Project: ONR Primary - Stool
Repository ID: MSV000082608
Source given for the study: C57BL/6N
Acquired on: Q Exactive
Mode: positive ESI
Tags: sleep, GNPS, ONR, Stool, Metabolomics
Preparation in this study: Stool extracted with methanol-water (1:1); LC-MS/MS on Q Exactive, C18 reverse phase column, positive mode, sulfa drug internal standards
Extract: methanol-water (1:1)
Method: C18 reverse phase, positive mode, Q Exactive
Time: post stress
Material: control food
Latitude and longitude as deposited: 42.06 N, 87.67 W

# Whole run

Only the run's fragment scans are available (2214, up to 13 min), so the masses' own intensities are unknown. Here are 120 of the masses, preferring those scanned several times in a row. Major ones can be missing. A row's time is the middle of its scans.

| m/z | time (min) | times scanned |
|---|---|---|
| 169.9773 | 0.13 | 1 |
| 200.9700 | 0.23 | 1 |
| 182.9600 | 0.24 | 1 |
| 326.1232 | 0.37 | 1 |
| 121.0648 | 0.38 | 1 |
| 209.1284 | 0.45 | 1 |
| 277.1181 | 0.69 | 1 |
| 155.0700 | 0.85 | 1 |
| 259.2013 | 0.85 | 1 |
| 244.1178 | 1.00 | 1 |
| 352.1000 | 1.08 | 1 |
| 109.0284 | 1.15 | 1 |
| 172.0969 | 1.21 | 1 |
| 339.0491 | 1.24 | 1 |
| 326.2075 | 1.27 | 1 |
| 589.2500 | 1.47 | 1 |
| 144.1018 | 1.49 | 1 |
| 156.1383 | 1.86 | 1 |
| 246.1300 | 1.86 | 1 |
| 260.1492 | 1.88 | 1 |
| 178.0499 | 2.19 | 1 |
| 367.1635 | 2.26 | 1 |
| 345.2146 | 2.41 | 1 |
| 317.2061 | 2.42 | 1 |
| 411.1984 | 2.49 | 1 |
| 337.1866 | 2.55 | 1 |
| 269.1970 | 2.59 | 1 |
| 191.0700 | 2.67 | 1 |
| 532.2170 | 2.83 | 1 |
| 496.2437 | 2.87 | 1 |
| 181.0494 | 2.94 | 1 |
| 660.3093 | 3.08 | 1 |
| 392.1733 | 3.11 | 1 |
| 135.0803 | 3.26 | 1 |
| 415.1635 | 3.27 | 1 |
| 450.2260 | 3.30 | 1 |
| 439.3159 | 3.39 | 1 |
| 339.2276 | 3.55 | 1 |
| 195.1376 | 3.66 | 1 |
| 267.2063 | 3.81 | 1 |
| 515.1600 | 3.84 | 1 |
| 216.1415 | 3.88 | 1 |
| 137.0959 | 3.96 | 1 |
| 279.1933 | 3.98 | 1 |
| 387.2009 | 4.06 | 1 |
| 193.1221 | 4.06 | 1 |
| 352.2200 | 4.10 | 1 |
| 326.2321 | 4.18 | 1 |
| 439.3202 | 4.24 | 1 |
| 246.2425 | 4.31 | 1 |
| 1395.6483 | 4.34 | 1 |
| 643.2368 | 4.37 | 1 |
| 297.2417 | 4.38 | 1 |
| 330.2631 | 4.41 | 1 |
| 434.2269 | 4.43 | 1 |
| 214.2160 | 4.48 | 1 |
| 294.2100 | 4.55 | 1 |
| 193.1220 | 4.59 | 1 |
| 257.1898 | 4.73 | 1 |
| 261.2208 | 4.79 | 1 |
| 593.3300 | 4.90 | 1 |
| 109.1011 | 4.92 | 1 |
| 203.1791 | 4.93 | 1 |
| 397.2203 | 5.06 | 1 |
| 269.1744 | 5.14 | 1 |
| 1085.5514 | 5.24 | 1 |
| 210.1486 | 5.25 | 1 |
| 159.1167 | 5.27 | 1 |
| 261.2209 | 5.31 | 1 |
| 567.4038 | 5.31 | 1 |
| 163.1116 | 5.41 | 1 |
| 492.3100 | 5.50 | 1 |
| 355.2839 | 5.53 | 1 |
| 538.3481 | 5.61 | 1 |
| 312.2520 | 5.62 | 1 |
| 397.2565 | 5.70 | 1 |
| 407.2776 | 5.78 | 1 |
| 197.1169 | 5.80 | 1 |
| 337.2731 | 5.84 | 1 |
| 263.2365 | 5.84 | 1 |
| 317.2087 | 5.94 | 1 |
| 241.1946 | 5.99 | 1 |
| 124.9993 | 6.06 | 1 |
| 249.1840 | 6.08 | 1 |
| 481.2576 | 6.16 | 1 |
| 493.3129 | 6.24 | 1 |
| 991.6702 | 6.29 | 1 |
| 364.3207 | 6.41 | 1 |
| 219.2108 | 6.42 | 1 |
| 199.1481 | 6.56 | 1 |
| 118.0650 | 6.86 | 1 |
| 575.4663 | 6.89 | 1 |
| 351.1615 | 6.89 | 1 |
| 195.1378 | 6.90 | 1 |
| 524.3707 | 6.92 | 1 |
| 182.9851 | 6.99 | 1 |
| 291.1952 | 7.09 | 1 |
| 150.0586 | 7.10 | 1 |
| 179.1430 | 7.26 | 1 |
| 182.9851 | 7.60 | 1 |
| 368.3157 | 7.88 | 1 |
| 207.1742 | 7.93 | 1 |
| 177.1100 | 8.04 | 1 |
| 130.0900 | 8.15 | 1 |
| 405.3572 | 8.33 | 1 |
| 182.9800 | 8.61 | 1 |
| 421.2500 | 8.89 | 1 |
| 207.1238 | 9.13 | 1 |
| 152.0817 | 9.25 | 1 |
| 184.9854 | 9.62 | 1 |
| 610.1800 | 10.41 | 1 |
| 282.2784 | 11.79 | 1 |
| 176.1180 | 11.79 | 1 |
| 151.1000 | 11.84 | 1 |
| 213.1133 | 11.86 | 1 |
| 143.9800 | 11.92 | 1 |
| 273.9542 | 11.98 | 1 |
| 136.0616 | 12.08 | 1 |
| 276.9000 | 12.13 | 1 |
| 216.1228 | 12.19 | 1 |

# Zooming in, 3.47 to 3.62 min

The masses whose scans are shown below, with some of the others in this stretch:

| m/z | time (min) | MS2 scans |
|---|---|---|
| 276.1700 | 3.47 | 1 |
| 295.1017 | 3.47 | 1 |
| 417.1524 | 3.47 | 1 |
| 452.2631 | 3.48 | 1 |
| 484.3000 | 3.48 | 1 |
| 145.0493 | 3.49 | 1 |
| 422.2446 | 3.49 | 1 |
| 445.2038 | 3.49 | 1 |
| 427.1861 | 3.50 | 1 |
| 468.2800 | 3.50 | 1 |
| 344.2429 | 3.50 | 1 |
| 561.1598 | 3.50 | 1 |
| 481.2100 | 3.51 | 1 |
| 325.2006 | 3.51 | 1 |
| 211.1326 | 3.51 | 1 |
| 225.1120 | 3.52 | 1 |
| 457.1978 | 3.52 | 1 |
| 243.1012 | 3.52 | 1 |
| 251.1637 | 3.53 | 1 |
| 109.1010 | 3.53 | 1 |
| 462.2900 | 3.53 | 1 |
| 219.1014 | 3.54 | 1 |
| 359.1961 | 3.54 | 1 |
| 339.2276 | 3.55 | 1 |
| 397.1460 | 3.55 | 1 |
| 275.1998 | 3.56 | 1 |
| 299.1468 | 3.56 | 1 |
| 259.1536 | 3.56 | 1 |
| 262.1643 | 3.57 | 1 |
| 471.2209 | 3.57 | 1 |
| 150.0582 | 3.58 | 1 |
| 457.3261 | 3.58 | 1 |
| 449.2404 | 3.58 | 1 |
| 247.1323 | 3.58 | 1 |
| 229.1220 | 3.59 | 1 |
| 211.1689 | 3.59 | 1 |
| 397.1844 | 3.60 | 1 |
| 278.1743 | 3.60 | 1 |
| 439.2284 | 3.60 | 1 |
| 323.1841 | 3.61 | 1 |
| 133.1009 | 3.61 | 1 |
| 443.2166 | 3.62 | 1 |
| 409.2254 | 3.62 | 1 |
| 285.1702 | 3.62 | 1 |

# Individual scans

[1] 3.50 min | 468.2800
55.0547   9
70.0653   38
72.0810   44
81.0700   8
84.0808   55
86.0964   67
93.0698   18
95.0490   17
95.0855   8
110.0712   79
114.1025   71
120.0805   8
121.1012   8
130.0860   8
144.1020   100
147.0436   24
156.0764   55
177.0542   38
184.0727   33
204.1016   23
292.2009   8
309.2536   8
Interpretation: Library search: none. Formula: undetermined. Fragments with one fitting formula: 156.0764 C6H10N3O2+, 144.1020 C7H14NO2+, 130.0860 C6H12NO2+, 121.1012 C9H13+, 120.0805 C8H10N+, 114.1025 C5H12N3+, 110.0712 C5H8N3+, 95.0855 C7H11+, 95.0490 C6H7O+, 93.0698 C7H9+, 86.0964 C5H12N+, 84.0808 C5H10N+, 81.0700 C6H9+, 72.0810 C4H10N+, 70.0653 C4H8N+, 55.0547 C4H7+. Commonly read as 110.0712 (histidine immonium), 84.0808 (lysine or pipecolate immonium), 70.0653 (proline immonium), though other structures fit.

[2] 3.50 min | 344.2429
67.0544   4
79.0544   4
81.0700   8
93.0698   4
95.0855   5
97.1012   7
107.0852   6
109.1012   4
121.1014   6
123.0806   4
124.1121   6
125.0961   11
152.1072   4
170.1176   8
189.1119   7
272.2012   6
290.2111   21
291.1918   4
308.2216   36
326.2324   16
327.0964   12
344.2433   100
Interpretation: Ion formula C18H34NO5+; adduct and structure open.
Peaks: 344.2433 precursor | 326.2324 C18H32NO4+ (H2O lost) | 308.2216 C18H30NO3+ (2 H2O lost) | 290.2111 C18H28NO2+ (3 H2O lost) | 272.2012 C18H26NO+ | 189.1119 C9H17O4+ (C9H17NO lost) | 170.1176 C9H16NO2+ (C9H18O3 lost) | 152.1072 C9H14NO+ (C9H20O4 lost) | 125.0961 C8H13O+ | 124.1121 C8H14N+ | 123.0806 C8H11O+ | 121.1014 C9H13+ | 109.1012 C8H13+ | 107.0852 C8H11+ | 97.1012 C7H13+ | 95.0855 C7H11+ | 93.0698 C7H9+ | 81.0700 C6H9+ | 79.0544 C6H7+ | 67.0544 C5H7+

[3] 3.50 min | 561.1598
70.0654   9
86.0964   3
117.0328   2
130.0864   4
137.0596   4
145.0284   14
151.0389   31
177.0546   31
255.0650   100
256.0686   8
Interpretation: Best ion formula, uncertain: C27H29O13+.
Peaks: 255.0650 C15H11O4+ | 177.0546 C10H9O3+ | 151.0389 C8H7O3+ | 145.0284 C9H5O2+ | 137.0596 C8H9O2+

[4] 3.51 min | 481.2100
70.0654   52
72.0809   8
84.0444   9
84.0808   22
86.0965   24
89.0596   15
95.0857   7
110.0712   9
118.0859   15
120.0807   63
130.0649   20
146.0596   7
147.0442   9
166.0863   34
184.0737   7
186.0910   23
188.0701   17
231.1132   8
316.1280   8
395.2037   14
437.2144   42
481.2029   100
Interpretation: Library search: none. Formula: undetermined. Fragments with one fitting formula: 130.0649 C9H8N+, 120.0807 C8H10N+, 118.0859 C5H12NO2+, 110.0712 C5H8N3+, 95.0857 C7H11+, 89.0596 C4H9O2+, 86.0965 C5H12N+, 84.0808 C5H10N+, 84.0444 C4H6NO+, 72.0809 C4H10N+, 70.0654 C4H8N+. Commonly read as 130.0649 (indole methylene), 120.0807 (phenylalanine immonium), 89.0596 (polyethylene glycol unit), though other structures fit.

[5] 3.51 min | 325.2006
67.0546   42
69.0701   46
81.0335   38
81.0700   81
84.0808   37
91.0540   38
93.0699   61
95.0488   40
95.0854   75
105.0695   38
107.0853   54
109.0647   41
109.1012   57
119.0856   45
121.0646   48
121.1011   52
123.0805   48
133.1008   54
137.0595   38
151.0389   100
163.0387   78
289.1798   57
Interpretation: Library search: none. Formula: undetermined. Neutral losses: 2 H2O to 289.1798. Fragments with one fitting formula: 133.1008 C10H13+, 123.0805 C8H11O+, 121.1011 C9H13+, 121.0646 C8H9O+, 119.0856 C9H11+, 109.1012 C8H13+, 109.0647 C7H9O+, 107.0853 C8H11+, 105.0695 C8H9+, 95.0854 C7H11+, 93.0699 C7H9+, 91.0540 C7H7+, 84.0808 C5H10N+, 81.0700 C6H9+, 81.0335 C5H5O+, 69.0701 C5H9+, 67.0546 C5H7+. Commonly read as 91.0540 (benzyl or tropylium), 84.0808 (lysine or pipecolate immonium), though other structures fit.

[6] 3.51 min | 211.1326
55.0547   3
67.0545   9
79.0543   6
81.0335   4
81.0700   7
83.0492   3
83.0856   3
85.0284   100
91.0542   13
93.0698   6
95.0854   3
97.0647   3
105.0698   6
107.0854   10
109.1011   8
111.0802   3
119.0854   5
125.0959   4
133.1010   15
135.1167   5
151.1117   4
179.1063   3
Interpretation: Ion formula C12H19O3+; adduct and structure open.
Peaks: 151.1117 C10H15O+ (C2H4O2 lost) | 135.1167 C10H15+ (C2H4O3 lost) | 133.1010 C10H13+ (C2H6O3 lost) | 125.0959 C8H13O+ (C4H6O2 lost) | 119.0854 C9H11+ (C3H8O3 lost) | 109.1011 C8H13+ (C4H6O3 lost) | 107.0854 C8H11+ (C4H8O3 lost) | 105.0698 C8H9+ (C4H10O3 lost) | 93.0698 C7H9+ (C5H10O3 lost) | 91.0542 C7H7+ (C5H12O3 lost) | 85.0284 C4H5O2+ (C8H14O lost) | 81.0700 C6H9+ (C6H10O3 lost) | 79.0543 C6H7+ (C6H12O3 lost) | 67.0545 C5H7+ (C7H12O3 lost)

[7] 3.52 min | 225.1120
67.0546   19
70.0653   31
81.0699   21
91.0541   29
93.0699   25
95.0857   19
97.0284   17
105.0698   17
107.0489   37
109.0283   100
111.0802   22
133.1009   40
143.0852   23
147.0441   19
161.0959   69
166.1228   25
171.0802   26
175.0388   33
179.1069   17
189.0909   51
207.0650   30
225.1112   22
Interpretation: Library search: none. Formula: undetermined. Neutral losses: 2 H2O to 189.0909, 3 H2O to 171.0802, CH2O2 + H2O to 161.0959, C5H8O4 to 93.0699. Fragments with one fitting formula: 133.1009 C10H13+, 111.0802 C7H11O+, 109.0283 C6H5O2+, 107.0489 C7H7O+, 105.0698 C8H9+, 97.0284 C5H5O2+, 95.0857 C7H11+, 93.0699 C7H9+, 91.0541 C7H7+, 81.0699 C6H9+, 70.0653 C4H8N+, 67.0546 C5H7+. Commonly read as 91.0541 (benzyl or tropylium), 70.0653 (proline immonium), though other structures fit.

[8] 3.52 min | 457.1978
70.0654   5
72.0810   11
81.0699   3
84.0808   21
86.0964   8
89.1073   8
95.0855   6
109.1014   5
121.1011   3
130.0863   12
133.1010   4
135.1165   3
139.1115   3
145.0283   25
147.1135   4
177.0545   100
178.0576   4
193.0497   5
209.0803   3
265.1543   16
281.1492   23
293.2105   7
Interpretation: C24H29N2O7+; most likely C24H28N2O7 as [M+H]+. No structure assigned. A better scan would help confirm this.
Peaks: 281.1492 C14H21N2O4+ (C10H8O3 lost) | 265.1543 C14H21N2O3+ (C10H8O4 lost) | 193.0497 C10H9O4+ | 177.0545 C10H9O3+ | 147.1135 C6H15N2O2+ | 145.0283 C9H5O2+ | 130.0863 C6H12NO2+ | 109.1014 C8H13+ | 95.0855 C7H11+ | 89.1073 C4H13N2+ | 86.0964 C5H12N+ | 84.0808 C5H10N+ | 72.0810 C4H10N+ | 70.0654 C4H8N+

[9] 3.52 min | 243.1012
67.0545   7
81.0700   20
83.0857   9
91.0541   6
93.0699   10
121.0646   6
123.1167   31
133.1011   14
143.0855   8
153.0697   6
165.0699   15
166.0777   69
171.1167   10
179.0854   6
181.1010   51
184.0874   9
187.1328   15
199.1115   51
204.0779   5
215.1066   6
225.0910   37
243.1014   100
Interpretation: Ion formula C15H15O3+; adduct and structure open.
Peaks: 243.1014 precursor | 225.0910 C15H13O2+ (H2O lost) | 215.1066 C14H15O2+ (CO lost) | 199.1115 C14H15O+ (CO2 lost) | 184.0874 C13H12O+• | 181.1010 C14H13+ (CH2O3 lost) | 179.0854 C14H11+ (CH2O2 + H2O lost) | 171.1167 C13H15+ (C2O3 lost) | 166.0777 C13H10+• | 165.0699 C13H9+ (C2H6O3 lost) | 153.0697 C12H9+ (C3H6O3 lost) | 143.0855 C11H11+ (C4H4O3 lost) | 121.0646 C8H9O+ (C7H6O2 lost) | 93.0699 C7H9+ (C8H6O3 lost) | 91.0541 C7H7+ (C8H8O3 lost) | 81.0700 C6H9+ (C9H6O3 lost) | 67.0545 C5H7+ (C10H8O3 lost)

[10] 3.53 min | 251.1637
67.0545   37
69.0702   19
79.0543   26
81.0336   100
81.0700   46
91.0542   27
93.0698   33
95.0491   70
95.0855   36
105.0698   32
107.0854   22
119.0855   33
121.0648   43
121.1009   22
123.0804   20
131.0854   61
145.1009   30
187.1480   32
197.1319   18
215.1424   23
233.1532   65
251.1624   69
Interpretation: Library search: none. Formula: undetermined. Neutral losses: H2O to 233.1532, 2 H2O to 215.1424, 3 H2O to 197.1319, CH2O2 + H2O to 187.1480. Fragments with one fitting formula: 145.1009 C11H13+, 131.0854 C10H11+, 123.0804 C8H11O+, 121.1009 C9H13+, 121.0648 C8H9O+, 119.0855 C9H11+, 107.0854 C8H11+, 105.0698 C8H9+, 95.0855 C7H11+, 95.0491 C6H7O+, 93.0698 C7H9+, 91.0542 C7H7+, 81.0700 C6H9+, 81.0336 C5H5O+, 79.0543 C6H7+, 69.0702 C5H9+, 67.0545 C5H7+. Commonly read as 91.0542 (benzyl or tropylium), though other structures fit.

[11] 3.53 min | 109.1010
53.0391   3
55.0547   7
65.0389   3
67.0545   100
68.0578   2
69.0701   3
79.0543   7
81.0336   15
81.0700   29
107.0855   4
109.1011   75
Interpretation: Ion formula C8H13+; adduct and structure open.
Peaks: 109.1011 precursor | 81.0700 C6H9+ (C2H4 lost) | 79.0543 C6H7+ (C2H6 lost) | 67.0545 C5H7+ (C3H6 lost) | 55.0547 C4H7+ (C4H6 lost)

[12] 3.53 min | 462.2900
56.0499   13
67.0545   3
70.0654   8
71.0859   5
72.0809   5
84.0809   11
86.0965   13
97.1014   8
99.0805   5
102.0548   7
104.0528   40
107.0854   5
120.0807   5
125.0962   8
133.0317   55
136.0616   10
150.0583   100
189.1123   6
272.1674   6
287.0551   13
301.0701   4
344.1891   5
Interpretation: Best ion formula, uncertain: C23H44NO6S+.
Peaks: 344.1891 C17H30NO4S+ (C6H14O2 lost) | 272.1674 C14H26NO2S+ (C9H18O4 lost) | 189.1123 C9H17O4+ | 150.0583 C5H12NO2S+ | 133.0317 C5H9O2S+ | 125.0962 C8H13O+ | 120.0807 C8H10N+ | 107.0854 C8H11+ | 104.0528 C4H10NS+ | 102.0548 C4H8NO2+ | 99.0805 C6H11O+ | 97.1014 C7H13+ | 86.0965 C5H12N+ | 84.0809 C5H10N+ | 72.0809 C4H10N+ | 71.0859 C5H11+ | 70.0654 C4H8N+ | 56.0499 C3H6N+

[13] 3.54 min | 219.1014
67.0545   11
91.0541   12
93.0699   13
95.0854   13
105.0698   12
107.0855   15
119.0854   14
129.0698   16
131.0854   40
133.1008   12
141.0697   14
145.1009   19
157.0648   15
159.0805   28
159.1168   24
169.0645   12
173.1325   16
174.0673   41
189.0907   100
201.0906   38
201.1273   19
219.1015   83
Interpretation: Ion formula C13H15O3+; adduct and structure open.
Peaks: 219.1015 precursor | 201.0906 C13H13O2+ (H2O lost) | 189.0907 C12H13O2+ (CH2O lost) | 174.0673 C11H10O2+• | 169.0645 C12H9O+ | 159.0805 C11H11O+ (C2H4O2 lost) | 157.0648 C11H9O+ (C2H6O2 lost) | 145.1009 C11H13+ (C2H2O3 lost) | 141.0697 C11H9+ (C2H6O3 lost) | 133.1008 C10H13+ (C3H2O3 lost) | 131.0854 C10H11+ (C3H4O3 lost) | 129.0698 C10H9+ (C3H6O3 lost) | 119.0854 C9H11+ (C4H4O3 lost) | 107.0855 C8H11+ (C5H4O3 lost) | 105.0698 C8H9+ (C5H6O3 lost) | 95.0854 C7H11+ (C6H4O3 lost) | 93.0699 C7H9+ (C6H6O3 lost) | 91.0541 C7H7+ (C6H8O3 lost) | 67.0545 C5H7+ (C8H8O3 lost)

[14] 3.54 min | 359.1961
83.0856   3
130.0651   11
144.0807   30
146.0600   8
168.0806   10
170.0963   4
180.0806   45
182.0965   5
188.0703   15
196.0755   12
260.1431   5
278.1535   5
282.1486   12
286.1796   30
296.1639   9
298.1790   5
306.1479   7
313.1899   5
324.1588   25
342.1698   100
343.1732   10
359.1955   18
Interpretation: C20H27N2O4+; most likely C20H26N2O4 as [M+H]+. No structure assigned.
Peaks: 359.1955 precursor | 342.1698 C20H24NO4+ (NH3 lost) | 324.1588 C20H22NO3+ (H2O + NH3 lost) | 313.1899 C19H25N2O2+ (CH2O2 lost) | 306.1479 C20H20NO2+ (2 H2O + NH3 lost) | 298.1790 C19H24NO2+ (CH3NO2 lost) | 296.1639 C19H22NO2+ (CH5NO2 lost) | 286.1796 C18H24NO2+ (C2H3NO2 lost) | 282.1486 C18H20NO2+ (C2H7NO2 lost) | 278.1535 C19H20NO+ | 260.1431 C19H18N+ | 196.0755 C13H10NO+ (C7H17NO3 lost) | 188.0703 C11H10NO2+ (C9H17NO2 lost) | 182.0965 C13H12N+ (C7H15NO4 lost) | 180.0806 C13H10N+ (C7H17NO4 lost) | 168.0806 C12H10N+ (C8H17NO4 lost) | 146.0600 C9H8NO+ | 144.0807 C10H10N+ | 130.0651 C9H8N+
Chance of each structure for C20H26N2O4 [M+H]+: O=C(O)CCCCCCCC1NC(C(=O)O)Cc2c1[nH]c1ccccc21 (in silico), p=0.17 | not listed, p=0.83

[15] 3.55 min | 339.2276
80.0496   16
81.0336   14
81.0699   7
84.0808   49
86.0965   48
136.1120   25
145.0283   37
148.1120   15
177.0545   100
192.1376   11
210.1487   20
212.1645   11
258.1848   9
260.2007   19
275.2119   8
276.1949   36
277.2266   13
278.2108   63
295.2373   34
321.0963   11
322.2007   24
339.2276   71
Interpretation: Best ion formula, uncertain: C18H31N2O4+.
Peaks: 339.2276 precursor | 322.2007 C18H28NO4+ (NH3 lost) | 295.2373 C17H31N2O2+ (CO2 lost) | 278.2108 C17H28NO2+ (CH3NO2 lost) | 277.2266 C17H29N2O+ (CH2O3 lost) | 276.1949 C17H26NO2+ (CH5NO2 lost) | 275.2119 C17H27N2O+ (CH2O2 + H2O lost) | 260.2007 C17H26NO+ (CH5NO3 lost) | 258.1848 C17H24NO+ | 212.1645 C12H22NO2+ (C6H9NO2 lost) | 210.1487 C12H20NO2+ (C6H11NO2 lost) | 192.1376 C12H18NO+ (C6H13NO3 lost) | 177.0545 C10H9O3+ | 148.1120 C10H14N+ (C8H17NO4 lost) | 145.0283 C9H5O2+ | 136.1120 C9H14N+ | 86.0965 C5H12N+ | 84.0808 C5H10N+ | 81.0699 C6H9+ | 81.0336 C5H5O+ | 80.0496 C5H6N+

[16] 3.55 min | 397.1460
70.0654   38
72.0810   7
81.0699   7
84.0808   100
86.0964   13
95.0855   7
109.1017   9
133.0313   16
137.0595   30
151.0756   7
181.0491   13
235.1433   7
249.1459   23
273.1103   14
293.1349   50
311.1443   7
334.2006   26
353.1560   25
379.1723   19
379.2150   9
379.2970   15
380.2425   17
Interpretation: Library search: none. Formula: undetermined. Neutral losses: CO2 to 353.1560. Fragments with one fitting formula: 151.0756 C9H11O2+, 109.1017 C8H13+, 95.0855 C7H11+, 86.0964 C5H12N+, 84.0808 C5H10N+, 81.0699 C6H9+, 72.0810 C4H10N+, 70.0654 C4H8N+. Commonly read as 84.0808 (lysine or pipecolate immonium), 70.0654 (proline immonium), though other structures fit.

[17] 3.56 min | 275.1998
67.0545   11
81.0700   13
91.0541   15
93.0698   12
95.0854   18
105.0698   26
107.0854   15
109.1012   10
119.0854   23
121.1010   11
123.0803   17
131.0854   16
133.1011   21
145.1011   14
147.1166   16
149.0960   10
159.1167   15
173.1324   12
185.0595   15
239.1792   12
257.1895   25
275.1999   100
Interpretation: Ion formula C18H27O2+; adduct and structure open.
Peaks: 275.1999 precursor | 257.1895 C18H25O+ (H2O lost) | 239.1792 C18H23+ (2 H2O lost) | 173.1324 C13H17+ (C5H10O2 lost) | 159.1167 C12H15+ (C6H12O2 lost) | 149.0960 C10H13O+ (C8H14O lost) | 147.1166 C11H15+ (C7H12O2 lost) | 145.1011 C11H13+ (C7H14O2 lost) | 133.1011 C10H13+ (C8H14O2 lost) | 131.0854 C10H11+ (C8H16O2 lost) | 123.0803 C8H11O+ (C10H16O lost) | 121.1010 C9H13+ (C9H14O2 lost) | 119.0854 C9H11+ (C9H16O2 lost) | 109.1012 C8H13+ (C10H14O2 lost) | 107.0854 C8H11+ (C10H16O2 lost) | 105.0698 C8H9+ (C10H18O2 lost) | 95.0854 C7H11+ (C11H16O2 lost) | 93.0698 C7H9+ (C11H18O2 lost) | 91.0541 C7H7+ (C11H20O2 lost) | 81.0700 C6H9+ (C12H18O2 lost) | 67.0545 C5H7+

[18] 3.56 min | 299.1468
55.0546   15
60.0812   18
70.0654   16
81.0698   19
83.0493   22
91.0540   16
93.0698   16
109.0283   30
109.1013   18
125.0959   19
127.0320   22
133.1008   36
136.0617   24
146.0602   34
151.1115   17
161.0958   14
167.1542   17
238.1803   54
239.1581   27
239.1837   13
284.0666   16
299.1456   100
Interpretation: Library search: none. Formula: undetermined. Fragments with one fitting formula: 167.1542 C10H19N2+, 151.1115 C10H15O+, 136.0617 C5H6N5+, 133.1008 C10H13+, 125.0959 C8H13O+, 109.1013 C8H13+, 93.0698 C7H9+, 91.0540 C7H7+, 83.0493 C5H7O+, 81.0698 C6H9+, 70.0654 C4H8N+, 60.0812 C3H10N+, 55.0546 C4H7+. Commonly read as 136.0617 (protonated adenine), 91.0540 (benzyl or tropylium), 70.0654 (proline immonium), though other structures fit.

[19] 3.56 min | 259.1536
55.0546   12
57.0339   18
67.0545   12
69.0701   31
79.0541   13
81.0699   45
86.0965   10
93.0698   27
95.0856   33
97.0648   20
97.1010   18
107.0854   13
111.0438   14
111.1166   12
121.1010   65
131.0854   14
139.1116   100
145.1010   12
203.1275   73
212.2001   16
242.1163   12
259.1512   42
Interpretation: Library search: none. Formula: undetermined. Neutral losses: C6H10O5 to 97.1010. Fragments with one fitting formula: 139.1116 C9H15O+, 121.1010 C9H13+, 111.1166 C8H15+, 111.0438 C6H7O2+, 107.0854 C8H11+, 97.1010 C7H13+, 97.0648 C6H9O+, 95.0856 C7H11+, 93.0698 C7H9+, 86.0965 C5H12N+, 81.0699 C6H9+, 79.0541 C6H7+, 69.0701 C5H9+, 67.0545 C5H7+, 57.0339 C3H5O+, 55.0546 C4H7+.

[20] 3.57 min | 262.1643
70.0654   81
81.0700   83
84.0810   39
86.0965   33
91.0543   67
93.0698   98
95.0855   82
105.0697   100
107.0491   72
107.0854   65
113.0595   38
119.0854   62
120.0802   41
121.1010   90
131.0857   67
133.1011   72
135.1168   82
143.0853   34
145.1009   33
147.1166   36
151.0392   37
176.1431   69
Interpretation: Best ion formula, uncertain: C12H24NO5+.
Peaks: 147.1166 C11H15+ | 145.1009 C11H13+ | 143.0853 C11H11+ | 135.1168 C10H15+ | 133.1011 C10H13+ | 131.0857 C10H11+ | 121.1010 C9H13+ | 119.0854 C9H11+ | 113.0595 C6H9O2+ (C6H15NO3 lost) | 107.0854 C8H11+ | 107.0491 C7H7O+ | 105.0697 C8H9+ | 95.0855 C7H11+ (C5H13NO5 lost) | 93.0698 C7H9+ | 91.0543 C7H7+ | 81.0700 C6H9+ (C6H15NO5 lost)

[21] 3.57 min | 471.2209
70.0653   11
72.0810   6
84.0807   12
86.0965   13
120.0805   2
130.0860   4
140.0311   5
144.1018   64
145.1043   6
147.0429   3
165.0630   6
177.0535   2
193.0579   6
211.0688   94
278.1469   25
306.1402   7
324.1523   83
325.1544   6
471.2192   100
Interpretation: C22H32N4NaO6+; most likely C22H32N4O6 as [M+Na]+. No structure assigned.
Peaks: 471.2192 precursor | 324.1523 C13H23N3NaO5+ (C9H9NO lost) | 278.1469 C12H21N3NaO3+ (C10H11NO3 lost) | 211.0688 C7H12N2NaO4+ | 193.0579 C7H10N2NaO3+ | 165.0630 C6H10N2NaO2+ | 144.1018 C7H14NO2+ | 130.0860 C6H12NO2+ | 86.0965 C5H12N+ | 84.0807 C5H10N+ | 72.0810 C4H10N+ | 70.0653 C4H8N+

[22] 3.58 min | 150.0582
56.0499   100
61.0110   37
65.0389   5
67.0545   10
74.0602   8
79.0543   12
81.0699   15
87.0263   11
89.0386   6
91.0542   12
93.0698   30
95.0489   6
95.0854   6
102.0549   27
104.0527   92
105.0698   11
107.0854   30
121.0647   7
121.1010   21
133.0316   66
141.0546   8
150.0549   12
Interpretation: Methionine, CSCCC(N)C(=O)O; C5H11NO2S, [M+H]+. No standard was run.
Peaks: 133.0316 C5H9O2S+ (NH3 lost) | 104.0527 C4H10NS+ (CH2O2 lost) | 102.0549 C4H8NO2+ (CH4S lost) | 87.0263 C4H7S+ (CH5NO2 lost) | 74.0602 C3H8NO+ (C2H4OS lost) | 67.0545 C5H7+ | 65.0389 C5H5+ | 61.0110 C2H5S+ (C3H7NO2 lost) | 56.0499 C3H6N+ (C2H6O2S lost)
Chance of each structure for C5H11NO2S [M+H]+: Methionine, CSCCC(N)C(=O)O, p=0.98 | not listed, p=0.02

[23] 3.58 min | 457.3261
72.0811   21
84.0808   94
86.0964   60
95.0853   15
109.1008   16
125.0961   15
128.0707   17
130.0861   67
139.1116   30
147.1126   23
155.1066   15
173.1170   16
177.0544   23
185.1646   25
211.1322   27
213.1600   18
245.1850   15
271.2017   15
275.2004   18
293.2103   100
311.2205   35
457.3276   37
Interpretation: Best ion formula, uncertain: C24H45N2O6+.
Peaks: 457.3276 precursor | 311.2205 C18H31O4+ (C6H14N2O2 lost) | 293.2103 C18H29O3+ (C6H16N2O3 lost) | 271.2017 C14H27N2O3+ (C10H18O3 lost) | 245.1850 C12H25N2O3+ | 213.1600 C11H21N2O2+ | 211.1322 C12H19O3+ | 185.1646 C10H21N2O+ | 177.0544 C10H9O3+ | 173.1170 C9H17O3+ | 155.1066 C9H15O2+ | 147.1126 C6H15N2O2+ | 139.1116 C9H15O+ | 130.0861 C6H12NO2+ | 128.0707 C6H10NO2+ | 125.0961 C8H13O+ | 109.1008 C8H13+ | 95.0853 C7H11+ | 86.0964 C5H12N+ | 84.0808 C5H10N+ | 72.0811 C4H10N+

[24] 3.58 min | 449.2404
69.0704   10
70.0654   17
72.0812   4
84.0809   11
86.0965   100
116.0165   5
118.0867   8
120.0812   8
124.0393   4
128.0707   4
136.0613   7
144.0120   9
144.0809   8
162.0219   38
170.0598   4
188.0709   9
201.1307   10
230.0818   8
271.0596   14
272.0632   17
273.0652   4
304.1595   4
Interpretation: Elutes with scan 21, and the two masses fit one molecule, C22H32N4O6, as [M+Na]+ there and [M+H]+ here. That would make the ion C22H33N4O6+.
Peaks: 230.0818 C13H12NO3+ | 188.0709 C11H10NO2+ | 170.0598 C11H8NO+ | 144.0809 C10H10N+ | 136.0613 C4H10NO4+ | 128.0707 C6H10NO2+ | 124.0393 C6H6NO2+ | 120.0812 C8H10N+ | 118.0867 C5H12NO2+ | 86.0965 C5H12N+ | 84.0809 C5H10N+ | 70.0654 C4H8N+ | 69.0704 C5H9+

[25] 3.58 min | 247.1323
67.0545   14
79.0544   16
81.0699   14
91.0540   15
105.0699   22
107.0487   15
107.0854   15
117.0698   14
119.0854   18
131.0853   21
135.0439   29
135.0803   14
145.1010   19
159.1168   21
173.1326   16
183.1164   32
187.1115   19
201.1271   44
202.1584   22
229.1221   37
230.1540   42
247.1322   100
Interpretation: Ion formula C15H19O3+; adduct and structure open.
Peaks: 247.1322 precursor | 229.1221 C15H17O2+ (H2O lost) | 201.1271 C14H17O+ (CH2O2 lost) | 187.1115 C13H15O+ (C2H4O2 lost) | 183.1164 C14H15+ (CH2O2 + H2O lost) | 173.1326 C13H17+ (C2H2O3 lost) | 159.1168 C12H15+ (C3H4O3 lost) | 145.1010 C11H13+ (C4H6O3 lost) | 135.0803 C9H11O+ (C6H8O2 lost) | 135.0439 C8H7O2+ (C7H12O lost) | 131.0853 C10H11+ (C5H8O3 lost) | 119.0854 C9H11+ (C6H8O3 lost) | 117.0698 C9H9+ (C6H10O3 lost) | 107.0854 C8H11+ (C7H8O3 lost) | 107.0487 C7H7O+ (C8H12O2 lost) | 105.0699 C8H9+ (C7H10O3 lost) | 91.0540 C7H7+ (C8H12O3 lost) | 81.0699 C6H9+ (C9H10O3 lost) | 79.0544 C6H7+ (C9H12O3 lost) | 67.0545 C5H7+ (C10H12O3 lost)

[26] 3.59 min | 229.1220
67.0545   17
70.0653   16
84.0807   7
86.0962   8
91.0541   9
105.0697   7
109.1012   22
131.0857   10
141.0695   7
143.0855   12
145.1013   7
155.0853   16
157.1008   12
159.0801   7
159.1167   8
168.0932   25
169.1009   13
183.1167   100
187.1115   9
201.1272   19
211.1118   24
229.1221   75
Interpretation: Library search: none. Formula: undetermined. Neutral losses: H2O to 211.1118, CO to 201.1272, CH2O2 to 183.1167, C2H4O2 to 169.1009. Fragments with one fitting formula: 169.1009 C13H13+, 159.1167 C12H15+, 157.1008 C12H13+, 155.0853 C12H11+, 145.1013 C11H13+, 143.0855 C11H11+, 141.0695 C11H9+, 131.0857 C10H11+, 109.1012 C8H13+, 105.0697 C8H9+, 91.0541 C7H7+, 86.0962 C5H12N+, 84.0807 C5H10N+, 70.0653 C4H8N+, 67.0545 C5H7+. Commonly read as 70.0653 (proline immonium), though other structures fit.

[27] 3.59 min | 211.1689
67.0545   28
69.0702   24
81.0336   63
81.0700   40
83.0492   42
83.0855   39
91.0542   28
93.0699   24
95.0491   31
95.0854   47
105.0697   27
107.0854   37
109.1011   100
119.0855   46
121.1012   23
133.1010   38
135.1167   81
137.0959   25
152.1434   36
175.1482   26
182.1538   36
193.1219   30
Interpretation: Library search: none. Formula: undetermined. Neutral losses: 2 H2O to 175.1482. Fragments with one fitting formula: 152.1434 C10H18N+, 137.0959 C9H13O+, 135.1167 C10H15+, 121.1012 C9H13+, 109.1011 C8H13+, 107.0854 C8H11+, 95.0854 C7H11+, 95.0491 C6H7O+, 93.0699 C7H9+, 83.0855 C6H11+, 83.0492 C5H7O+, 81.0700 C6H9+, 81.0336 C5H5O+, 69.0702 C5H9+, 67.0545 C5H7+.

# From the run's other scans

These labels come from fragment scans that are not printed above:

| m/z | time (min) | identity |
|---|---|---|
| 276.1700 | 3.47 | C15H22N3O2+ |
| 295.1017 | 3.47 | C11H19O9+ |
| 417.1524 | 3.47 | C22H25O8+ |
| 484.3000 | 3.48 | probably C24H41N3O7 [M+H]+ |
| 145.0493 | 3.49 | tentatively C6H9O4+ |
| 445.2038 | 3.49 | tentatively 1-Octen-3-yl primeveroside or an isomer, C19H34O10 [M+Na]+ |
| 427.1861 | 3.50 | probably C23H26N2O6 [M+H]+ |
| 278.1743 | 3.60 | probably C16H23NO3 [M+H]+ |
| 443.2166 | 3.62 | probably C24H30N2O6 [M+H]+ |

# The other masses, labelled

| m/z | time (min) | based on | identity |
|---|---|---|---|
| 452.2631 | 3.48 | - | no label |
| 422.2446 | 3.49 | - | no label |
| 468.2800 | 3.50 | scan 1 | no label |
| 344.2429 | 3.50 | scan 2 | C18H34NO5+ |
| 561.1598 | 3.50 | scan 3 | tentatively C27H29O13+ |
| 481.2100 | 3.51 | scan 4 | no label |
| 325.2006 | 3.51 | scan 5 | no label |
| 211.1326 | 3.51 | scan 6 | C12H19O3+ |
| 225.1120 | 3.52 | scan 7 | no label |
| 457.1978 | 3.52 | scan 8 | probably C24H28N2O7 [M+H]+ |
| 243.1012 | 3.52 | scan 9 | C15H15O3+ |
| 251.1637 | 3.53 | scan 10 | no label |
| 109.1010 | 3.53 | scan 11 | C8H13+ |
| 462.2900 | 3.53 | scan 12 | tentatively C23H44NO6S+ |
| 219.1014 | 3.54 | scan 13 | C13H15O3+ |
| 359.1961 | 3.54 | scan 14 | probably C20H26N2O4 [M+H]+ |
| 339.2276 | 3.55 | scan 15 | tentatively C18H31N2O4+ |
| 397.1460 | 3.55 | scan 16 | no label |
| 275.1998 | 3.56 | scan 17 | C18H27O2+ |
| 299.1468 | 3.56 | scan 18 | no label |
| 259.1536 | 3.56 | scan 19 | no label |
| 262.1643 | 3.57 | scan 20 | tentatively C12H24NO5+ |
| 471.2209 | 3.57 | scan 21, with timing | probably [M+Na]+ of the molecule that gives 449.2404 (C22H32N4O6) |
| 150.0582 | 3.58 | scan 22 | Methionine, C5H11NO2S [M+H]+ |
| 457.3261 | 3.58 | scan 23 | tentatively C24H45N2O6+ |
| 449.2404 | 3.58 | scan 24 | probably C22H32N4O6 [M+H]+ |
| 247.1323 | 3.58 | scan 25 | C15H19O3+ |
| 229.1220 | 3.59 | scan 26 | no label |
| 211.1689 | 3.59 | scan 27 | no label |
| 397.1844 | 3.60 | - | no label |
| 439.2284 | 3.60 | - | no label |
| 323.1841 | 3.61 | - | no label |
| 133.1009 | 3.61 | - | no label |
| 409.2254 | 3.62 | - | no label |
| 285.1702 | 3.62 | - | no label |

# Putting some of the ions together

- At 3.58 min, 2 masses probably come from one molecule, C22H32N4O6: 449.2404 [M+H]+ and 471.2209 [M+Na]+.